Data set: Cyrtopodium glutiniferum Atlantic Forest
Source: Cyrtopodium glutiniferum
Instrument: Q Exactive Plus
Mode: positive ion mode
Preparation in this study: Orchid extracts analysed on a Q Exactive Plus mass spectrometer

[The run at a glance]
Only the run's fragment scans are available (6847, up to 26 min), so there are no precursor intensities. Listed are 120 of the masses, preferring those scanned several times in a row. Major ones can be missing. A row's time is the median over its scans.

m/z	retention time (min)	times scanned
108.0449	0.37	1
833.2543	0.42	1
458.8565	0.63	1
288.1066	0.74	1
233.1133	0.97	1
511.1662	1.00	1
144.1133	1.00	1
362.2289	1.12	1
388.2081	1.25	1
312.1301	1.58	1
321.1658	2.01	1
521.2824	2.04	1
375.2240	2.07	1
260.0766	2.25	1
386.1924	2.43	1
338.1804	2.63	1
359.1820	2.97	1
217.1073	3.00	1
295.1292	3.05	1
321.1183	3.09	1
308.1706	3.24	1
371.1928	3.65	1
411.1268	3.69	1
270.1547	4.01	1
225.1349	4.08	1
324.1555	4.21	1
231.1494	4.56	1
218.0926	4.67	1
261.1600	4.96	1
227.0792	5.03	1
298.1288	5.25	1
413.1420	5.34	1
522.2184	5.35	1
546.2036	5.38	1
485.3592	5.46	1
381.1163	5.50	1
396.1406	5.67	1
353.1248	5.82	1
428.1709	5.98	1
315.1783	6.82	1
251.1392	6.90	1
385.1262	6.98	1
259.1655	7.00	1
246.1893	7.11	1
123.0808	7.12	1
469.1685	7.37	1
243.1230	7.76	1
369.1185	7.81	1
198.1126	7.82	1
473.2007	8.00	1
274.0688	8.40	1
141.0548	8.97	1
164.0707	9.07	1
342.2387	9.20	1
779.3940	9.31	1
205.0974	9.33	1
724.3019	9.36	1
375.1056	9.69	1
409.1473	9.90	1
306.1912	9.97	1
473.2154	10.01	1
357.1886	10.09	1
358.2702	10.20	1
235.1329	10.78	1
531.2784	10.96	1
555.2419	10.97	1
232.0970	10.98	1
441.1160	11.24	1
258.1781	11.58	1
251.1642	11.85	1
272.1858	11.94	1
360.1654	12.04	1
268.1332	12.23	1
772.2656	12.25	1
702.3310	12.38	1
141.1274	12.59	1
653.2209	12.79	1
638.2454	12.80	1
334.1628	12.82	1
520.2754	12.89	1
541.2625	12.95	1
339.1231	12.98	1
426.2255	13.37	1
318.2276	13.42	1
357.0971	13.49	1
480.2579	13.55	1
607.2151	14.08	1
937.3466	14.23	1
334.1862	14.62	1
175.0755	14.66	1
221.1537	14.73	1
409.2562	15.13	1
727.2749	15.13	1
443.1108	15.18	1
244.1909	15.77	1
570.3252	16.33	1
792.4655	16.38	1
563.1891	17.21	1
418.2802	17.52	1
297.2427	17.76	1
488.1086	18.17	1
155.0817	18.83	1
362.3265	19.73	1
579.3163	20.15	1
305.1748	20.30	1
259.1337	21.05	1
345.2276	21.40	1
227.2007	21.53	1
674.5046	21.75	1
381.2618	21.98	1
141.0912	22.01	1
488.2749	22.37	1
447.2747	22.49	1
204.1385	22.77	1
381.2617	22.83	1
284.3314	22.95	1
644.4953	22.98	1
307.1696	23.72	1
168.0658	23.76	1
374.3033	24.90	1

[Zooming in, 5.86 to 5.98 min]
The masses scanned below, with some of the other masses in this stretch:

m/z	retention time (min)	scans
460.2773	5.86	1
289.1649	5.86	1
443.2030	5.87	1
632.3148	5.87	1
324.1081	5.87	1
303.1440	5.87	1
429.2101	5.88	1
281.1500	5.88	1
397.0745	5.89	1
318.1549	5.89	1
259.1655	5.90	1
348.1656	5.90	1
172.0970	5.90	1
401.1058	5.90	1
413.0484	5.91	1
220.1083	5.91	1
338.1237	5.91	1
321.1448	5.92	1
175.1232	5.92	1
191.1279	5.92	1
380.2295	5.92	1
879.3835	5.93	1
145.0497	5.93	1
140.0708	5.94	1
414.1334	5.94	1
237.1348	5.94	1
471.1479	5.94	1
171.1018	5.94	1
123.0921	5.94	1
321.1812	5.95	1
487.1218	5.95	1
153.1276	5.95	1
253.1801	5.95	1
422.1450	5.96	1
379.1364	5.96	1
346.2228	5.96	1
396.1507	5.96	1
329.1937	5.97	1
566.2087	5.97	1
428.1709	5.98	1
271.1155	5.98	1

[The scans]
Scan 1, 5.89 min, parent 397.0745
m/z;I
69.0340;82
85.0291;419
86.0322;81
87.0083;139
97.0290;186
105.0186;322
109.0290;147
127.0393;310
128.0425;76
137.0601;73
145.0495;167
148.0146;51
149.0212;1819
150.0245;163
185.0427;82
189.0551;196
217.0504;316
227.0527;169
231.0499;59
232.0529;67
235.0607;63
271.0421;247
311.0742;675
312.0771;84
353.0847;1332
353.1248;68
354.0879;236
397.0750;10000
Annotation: Assigned product ions: 311.0742 C12H16NaO8+, 149.0212 C6H6NaO3+, 105.0186 C3H5O4+, 85.0291 C4H5O2+. Likely formula C15H18O11 ([M+Na]+, ion C15H18NaO11+). Likely class: Organooxygen compounds.
Chance of each structure for C15H18O11 [M+Na]+: Cc1occc(=O)c1OC1OC(COC(=O)CC(=O)O)C(O)C(O)C1O (in silico), p=0.10; something else, p=0.90

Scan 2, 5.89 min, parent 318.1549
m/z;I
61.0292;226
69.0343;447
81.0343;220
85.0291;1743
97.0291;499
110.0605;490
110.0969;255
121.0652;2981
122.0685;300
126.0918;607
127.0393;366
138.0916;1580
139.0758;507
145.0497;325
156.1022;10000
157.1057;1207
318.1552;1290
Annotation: Ion formula C14H24NO7+; adduct and structure open.

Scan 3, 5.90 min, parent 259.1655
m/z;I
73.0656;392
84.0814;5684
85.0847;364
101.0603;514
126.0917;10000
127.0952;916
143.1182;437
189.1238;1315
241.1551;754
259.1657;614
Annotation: Likely formula C12H22N2O4 ([M+H]+, ion C12H23N2O4+).
Chance of each structure for C12H22N2O4 [M+H]+: CCCC(=O)NC(CCCCNC(C)=O)C(=O)O (in silico), p=0.20; CCCC(=O)NCCCCC(NC(C)=O)C(=O)O (in silico), p=0.04; something else, p=0.76

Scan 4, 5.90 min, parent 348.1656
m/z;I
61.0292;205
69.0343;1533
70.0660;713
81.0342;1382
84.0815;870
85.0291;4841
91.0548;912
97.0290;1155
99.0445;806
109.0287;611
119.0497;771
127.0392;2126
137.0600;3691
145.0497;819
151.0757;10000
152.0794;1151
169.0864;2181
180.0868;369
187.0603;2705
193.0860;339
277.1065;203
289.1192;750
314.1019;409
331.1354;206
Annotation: Ion formula C15H26NO8+; adduct and structure open.

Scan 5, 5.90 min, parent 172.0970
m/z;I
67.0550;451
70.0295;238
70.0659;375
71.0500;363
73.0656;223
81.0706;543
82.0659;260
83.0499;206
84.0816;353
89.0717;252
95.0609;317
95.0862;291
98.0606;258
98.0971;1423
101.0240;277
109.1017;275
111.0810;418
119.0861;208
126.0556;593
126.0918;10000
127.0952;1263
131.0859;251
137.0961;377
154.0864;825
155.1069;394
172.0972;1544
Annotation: Ion formula C8H14NO3+; adduct and structure open.

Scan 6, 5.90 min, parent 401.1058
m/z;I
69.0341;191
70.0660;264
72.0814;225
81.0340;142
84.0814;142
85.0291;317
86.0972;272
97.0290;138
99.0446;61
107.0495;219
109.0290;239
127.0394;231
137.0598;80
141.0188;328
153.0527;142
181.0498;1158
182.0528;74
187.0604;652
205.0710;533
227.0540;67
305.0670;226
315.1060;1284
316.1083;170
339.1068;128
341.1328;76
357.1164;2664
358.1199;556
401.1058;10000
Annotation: Losses from the precursor: CO2 to 357.1164, C3H2O3 to 315.1060. Fragments with one fitting formula: 141.0188 C6H5O4+, 127.0394 C6H7O3+, 109.0290 C6H5O2+, 86.0972 C5H12N+, 85.0291 C4H5O2+.

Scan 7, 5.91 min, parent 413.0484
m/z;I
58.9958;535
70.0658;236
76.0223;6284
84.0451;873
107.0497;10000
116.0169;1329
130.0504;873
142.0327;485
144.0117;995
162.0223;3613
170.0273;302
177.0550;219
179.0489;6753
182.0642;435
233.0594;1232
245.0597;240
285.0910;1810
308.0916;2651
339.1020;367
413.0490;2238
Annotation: Appears at about the same time as scan 1, and together they fit one molecule, C15H18O11, as [M+Na]+ there and [M+K]+ here. Going by this scan only: Fragments with one fitting formula: 130.0504 C5H8NO3+, 107.0497 C7H7O+, 84.0451 C4H6NO+.

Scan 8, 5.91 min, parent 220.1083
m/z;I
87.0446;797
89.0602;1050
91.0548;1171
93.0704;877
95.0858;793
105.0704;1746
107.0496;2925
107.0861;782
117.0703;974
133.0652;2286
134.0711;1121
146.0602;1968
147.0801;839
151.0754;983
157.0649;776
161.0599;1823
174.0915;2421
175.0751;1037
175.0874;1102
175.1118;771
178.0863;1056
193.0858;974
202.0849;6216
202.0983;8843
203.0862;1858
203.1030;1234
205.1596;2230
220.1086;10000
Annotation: Likely formula C11H13N3O2 ([M+H]+, ion C11H14N3O2+).

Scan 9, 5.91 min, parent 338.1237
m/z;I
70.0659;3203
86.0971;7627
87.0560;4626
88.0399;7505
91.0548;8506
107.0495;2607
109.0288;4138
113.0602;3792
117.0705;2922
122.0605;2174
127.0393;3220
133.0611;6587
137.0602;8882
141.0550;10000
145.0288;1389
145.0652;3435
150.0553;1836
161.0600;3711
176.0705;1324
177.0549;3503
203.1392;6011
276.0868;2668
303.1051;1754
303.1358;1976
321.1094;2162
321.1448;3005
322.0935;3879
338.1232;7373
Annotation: Ion formula probably C16H20NO7+.

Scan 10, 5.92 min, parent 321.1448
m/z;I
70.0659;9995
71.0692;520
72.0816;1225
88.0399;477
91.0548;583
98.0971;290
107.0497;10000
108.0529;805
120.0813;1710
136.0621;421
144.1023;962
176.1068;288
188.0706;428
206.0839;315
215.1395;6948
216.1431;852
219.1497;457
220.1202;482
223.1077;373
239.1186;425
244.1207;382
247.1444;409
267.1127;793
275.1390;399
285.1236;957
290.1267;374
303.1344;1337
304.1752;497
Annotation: Fragment formulas: 303.1344 C16H19N2O4+, 144.1023 C7H14NO2+, 120.0813 C8H10N+, 107.0497 C7H7O+, 72.0816 C4H10N+, 70.0659 C4H8N+. Ion formula C16H21N2O5+; adduct and structure open.

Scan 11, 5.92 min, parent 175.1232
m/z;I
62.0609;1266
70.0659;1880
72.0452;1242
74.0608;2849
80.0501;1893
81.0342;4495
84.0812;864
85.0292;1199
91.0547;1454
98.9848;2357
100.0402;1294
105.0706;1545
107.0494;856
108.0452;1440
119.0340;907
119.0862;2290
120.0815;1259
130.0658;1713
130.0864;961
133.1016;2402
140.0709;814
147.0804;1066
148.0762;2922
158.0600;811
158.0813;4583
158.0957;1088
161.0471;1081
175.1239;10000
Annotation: Ion formula probably C11H15N2+.

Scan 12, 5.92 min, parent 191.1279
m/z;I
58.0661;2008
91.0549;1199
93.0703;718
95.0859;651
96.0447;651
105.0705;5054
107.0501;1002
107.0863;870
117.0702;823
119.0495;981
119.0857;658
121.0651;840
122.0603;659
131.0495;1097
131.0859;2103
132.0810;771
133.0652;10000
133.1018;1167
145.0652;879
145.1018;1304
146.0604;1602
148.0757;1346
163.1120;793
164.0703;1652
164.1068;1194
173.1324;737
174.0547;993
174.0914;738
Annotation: Ion formula probably C9H19O4+. Another ion of the same compound would help confirm this. Much of the strong signal is not assigned to this ion.

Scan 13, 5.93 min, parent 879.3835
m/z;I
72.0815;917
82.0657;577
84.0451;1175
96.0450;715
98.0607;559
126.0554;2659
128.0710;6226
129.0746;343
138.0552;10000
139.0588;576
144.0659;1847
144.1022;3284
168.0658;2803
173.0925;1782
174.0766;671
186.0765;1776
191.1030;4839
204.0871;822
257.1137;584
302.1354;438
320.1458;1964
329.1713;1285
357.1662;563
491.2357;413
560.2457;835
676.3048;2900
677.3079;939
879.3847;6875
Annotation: Peaks explained: 191.1030 C7H15N2O4+, 144.1022 C7H14NO2+, 138.0552 C7H8NO2+, 128.0710 C6H10NO2+. Likely formula C36H58N6O19 ([M+H]+, ion C36H59N6O19+). Likely class: Carboxylic acids and derivatives.
Chance of each structure for C36H58N6O19 [M+H]+: CC(=O)NC1C(OC2C3COC(O3)C(NC(C)=O)C2OC(C)C(=O)NC(C(=O)NC(CCC(=O)NC(CCCC(N)C(=O)O)C(=O)O)C(=O)O)C(C)C)OC(CO)C(O)C1O (in silico), p=0.17; something else, p=0.83

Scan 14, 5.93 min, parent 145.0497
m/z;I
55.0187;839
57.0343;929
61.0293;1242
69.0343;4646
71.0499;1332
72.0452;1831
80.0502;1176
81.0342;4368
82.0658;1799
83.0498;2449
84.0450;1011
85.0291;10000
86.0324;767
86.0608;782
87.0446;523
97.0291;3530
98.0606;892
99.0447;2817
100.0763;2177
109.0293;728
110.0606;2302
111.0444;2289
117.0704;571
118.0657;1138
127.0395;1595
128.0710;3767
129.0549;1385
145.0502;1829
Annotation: Ion formula C6H9O4+; adduct and structure open.

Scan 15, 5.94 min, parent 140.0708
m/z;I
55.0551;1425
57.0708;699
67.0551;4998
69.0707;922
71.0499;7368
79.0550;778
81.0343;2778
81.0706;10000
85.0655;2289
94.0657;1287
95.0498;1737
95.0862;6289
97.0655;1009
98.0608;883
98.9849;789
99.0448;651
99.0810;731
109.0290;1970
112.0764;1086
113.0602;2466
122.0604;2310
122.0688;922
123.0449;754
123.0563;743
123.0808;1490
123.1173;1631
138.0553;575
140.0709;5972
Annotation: Ion formula C7H10NO2+; adduct and structure open.

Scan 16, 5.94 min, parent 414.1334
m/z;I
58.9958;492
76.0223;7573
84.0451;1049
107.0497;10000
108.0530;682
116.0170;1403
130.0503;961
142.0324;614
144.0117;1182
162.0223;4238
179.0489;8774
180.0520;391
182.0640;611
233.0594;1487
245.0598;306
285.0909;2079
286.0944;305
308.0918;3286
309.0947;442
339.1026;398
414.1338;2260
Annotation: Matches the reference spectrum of S-(4-Hydroxybenzyl)glutathione. Formula C17H23N3O7S, ion [M+H]+, structure NC(CCC(=O)NC(CSCc1ccc(O)cc1)C(=O)NCC(=O)O)C(=O)O. The isomer C=CC=CC=CC(=O)NC(CCC(=O)NC(CS)C(=O)NCC(=O)O)C(=O)O fits about as well. Belongs to Organic acids and derivatives > Carboxylic acids and derivatives.

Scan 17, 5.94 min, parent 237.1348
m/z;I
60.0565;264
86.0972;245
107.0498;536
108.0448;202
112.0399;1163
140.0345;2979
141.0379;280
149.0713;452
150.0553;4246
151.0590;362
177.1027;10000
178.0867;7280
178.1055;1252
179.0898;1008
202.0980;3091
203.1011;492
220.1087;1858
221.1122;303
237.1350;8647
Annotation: Comes out with scan 8, and together they fit one molecule, C11H13N3O2, as [M+H]+ there and [M+NH4]+ here. The ion is then C11H17N4O2+.

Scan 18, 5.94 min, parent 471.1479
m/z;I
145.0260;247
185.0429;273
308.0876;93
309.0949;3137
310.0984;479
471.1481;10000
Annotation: Likely formula C19H28O12 ([M+Na]+, ion C19H28NaO12+). Likely class: Organooxygen compounds.

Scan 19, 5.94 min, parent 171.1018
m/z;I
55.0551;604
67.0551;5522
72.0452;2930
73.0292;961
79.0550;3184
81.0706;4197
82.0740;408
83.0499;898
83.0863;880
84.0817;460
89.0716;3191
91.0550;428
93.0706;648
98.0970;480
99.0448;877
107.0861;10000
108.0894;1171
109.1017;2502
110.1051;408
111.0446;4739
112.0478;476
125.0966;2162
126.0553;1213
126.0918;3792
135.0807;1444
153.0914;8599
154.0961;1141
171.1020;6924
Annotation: Likely formula C9H14O3 ([M+H]+, ion C9H15O3+).

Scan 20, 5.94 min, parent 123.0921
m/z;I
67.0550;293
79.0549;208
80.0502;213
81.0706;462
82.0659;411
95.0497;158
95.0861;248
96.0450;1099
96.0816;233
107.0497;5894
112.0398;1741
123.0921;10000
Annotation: Ion formula probably C7H11N2+. This spectrum alone may not be enough to confirm it.

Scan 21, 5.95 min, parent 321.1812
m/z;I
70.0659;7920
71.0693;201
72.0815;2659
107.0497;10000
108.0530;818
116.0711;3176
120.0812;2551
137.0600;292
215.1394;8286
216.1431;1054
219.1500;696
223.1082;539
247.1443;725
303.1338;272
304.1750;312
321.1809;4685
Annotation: Peaks explained: 215.1394 C10H19N2O3+, 116.0711 C5H10NO2+, 107.0497 C7H7O+, 70.0659 C4H8N+. Ion formula C17H25N2O4+; adduct and structure open. Likely class: Carboxylic acids and derivatives.

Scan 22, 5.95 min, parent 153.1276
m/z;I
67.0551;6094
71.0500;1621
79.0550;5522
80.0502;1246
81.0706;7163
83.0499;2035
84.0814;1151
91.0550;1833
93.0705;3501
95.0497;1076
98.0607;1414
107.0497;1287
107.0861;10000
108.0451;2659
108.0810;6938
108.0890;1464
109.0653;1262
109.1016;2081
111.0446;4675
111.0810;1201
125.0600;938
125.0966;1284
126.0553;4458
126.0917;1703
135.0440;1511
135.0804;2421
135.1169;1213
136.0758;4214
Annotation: Losses from the precursor: H2O to 135.1169, C2H4 to 125.0966, C3H6 to 111.0810, C2H6O to 107.0861. Fragments with one fitting formula: 108.0810 C7H10N+, 107.0861 C8H11+, 93.0705 C7H9+, 81.0706 C6H9+, 79.0550 C6H7+.

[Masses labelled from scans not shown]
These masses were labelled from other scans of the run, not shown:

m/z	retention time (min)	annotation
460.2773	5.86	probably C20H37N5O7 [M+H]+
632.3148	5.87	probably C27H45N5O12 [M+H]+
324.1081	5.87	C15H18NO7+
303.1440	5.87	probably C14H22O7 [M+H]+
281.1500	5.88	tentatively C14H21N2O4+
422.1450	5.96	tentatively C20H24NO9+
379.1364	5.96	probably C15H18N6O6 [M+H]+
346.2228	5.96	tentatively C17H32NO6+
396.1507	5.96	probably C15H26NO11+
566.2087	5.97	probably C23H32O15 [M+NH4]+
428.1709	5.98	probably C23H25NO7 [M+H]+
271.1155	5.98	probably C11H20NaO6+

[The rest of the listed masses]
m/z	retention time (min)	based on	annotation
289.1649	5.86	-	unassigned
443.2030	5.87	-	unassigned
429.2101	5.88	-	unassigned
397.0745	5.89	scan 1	probably C15H18O11 [M+Na]+
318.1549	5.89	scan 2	C14H24NO7+
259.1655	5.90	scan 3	probably C12H22N2O4 [M+H]+
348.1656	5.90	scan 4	C15H26NO8+
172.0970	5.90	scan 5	C8H14NO3+
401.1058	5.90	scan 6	unassigned
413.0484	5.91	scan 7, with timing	probably [M+K]+ of the molecule that gives 397.0745 (C15H18O11)
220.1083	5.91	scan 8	probably C11H13N3O2 [M+H]+
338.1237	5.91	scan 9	tentatively C16H20NO7+
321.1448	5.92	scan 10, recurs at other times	C16H21N2O5+ (perhaps background, or a peak's tail)
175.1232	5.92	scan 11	tentatively C11H15N2+
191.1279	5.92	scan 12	tentatively C9H19O4+ (the spectrum may be mixed)
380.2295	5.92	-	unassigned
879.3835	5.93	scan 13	probably C36H58N6O19 [M+H]+
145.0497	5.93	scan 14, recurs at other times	C6H9O4+ (perhaps background, or a peak's tail)
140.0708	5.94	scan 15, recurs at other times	C7H10NO2+ (perhaps background, or a peak's tail)
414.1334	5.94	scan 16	putatively S-(4-Hydroxybenzyl)glutathione or an isomer, C17H23N3O7S [M+H]+
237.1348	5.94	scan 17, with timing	probably [M+NH4]+ of the molecule that gives 220.1083 (C11H13N3O2)
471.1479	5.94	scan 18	probably C19H28O12 [M+Na]+
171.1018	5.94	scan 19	probably C9H14O3 [M+H]+
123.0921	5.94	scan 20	tentatively C7H11N2+
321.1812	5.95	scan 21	C17H25N2O4+
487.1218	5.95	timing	probably [M+K]+ of the molecule that gives 471.1479 (C19H28O12)
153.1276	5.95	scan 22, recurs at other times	unassigned (perhaps background, or a peak's tail)
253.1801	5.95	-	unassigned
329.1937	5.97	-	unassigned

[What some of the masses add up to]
- At 5.89 min, 2 masses probably come from one molecule, C15H18O11: 397.0745 [M+Na]+ and 413.0484 [M+K]+.
- At 5.91 min, 2 masses probably come from one molecule, C11H13N3O2: 220.1083 [M+H]+ and 237.1348 [M+NH4]+.
- At 5.94 min, 2 masses probably come from one molecule, C19H28O12: 471.1479 [M+Na]+ and 487.1218 [M+K]+.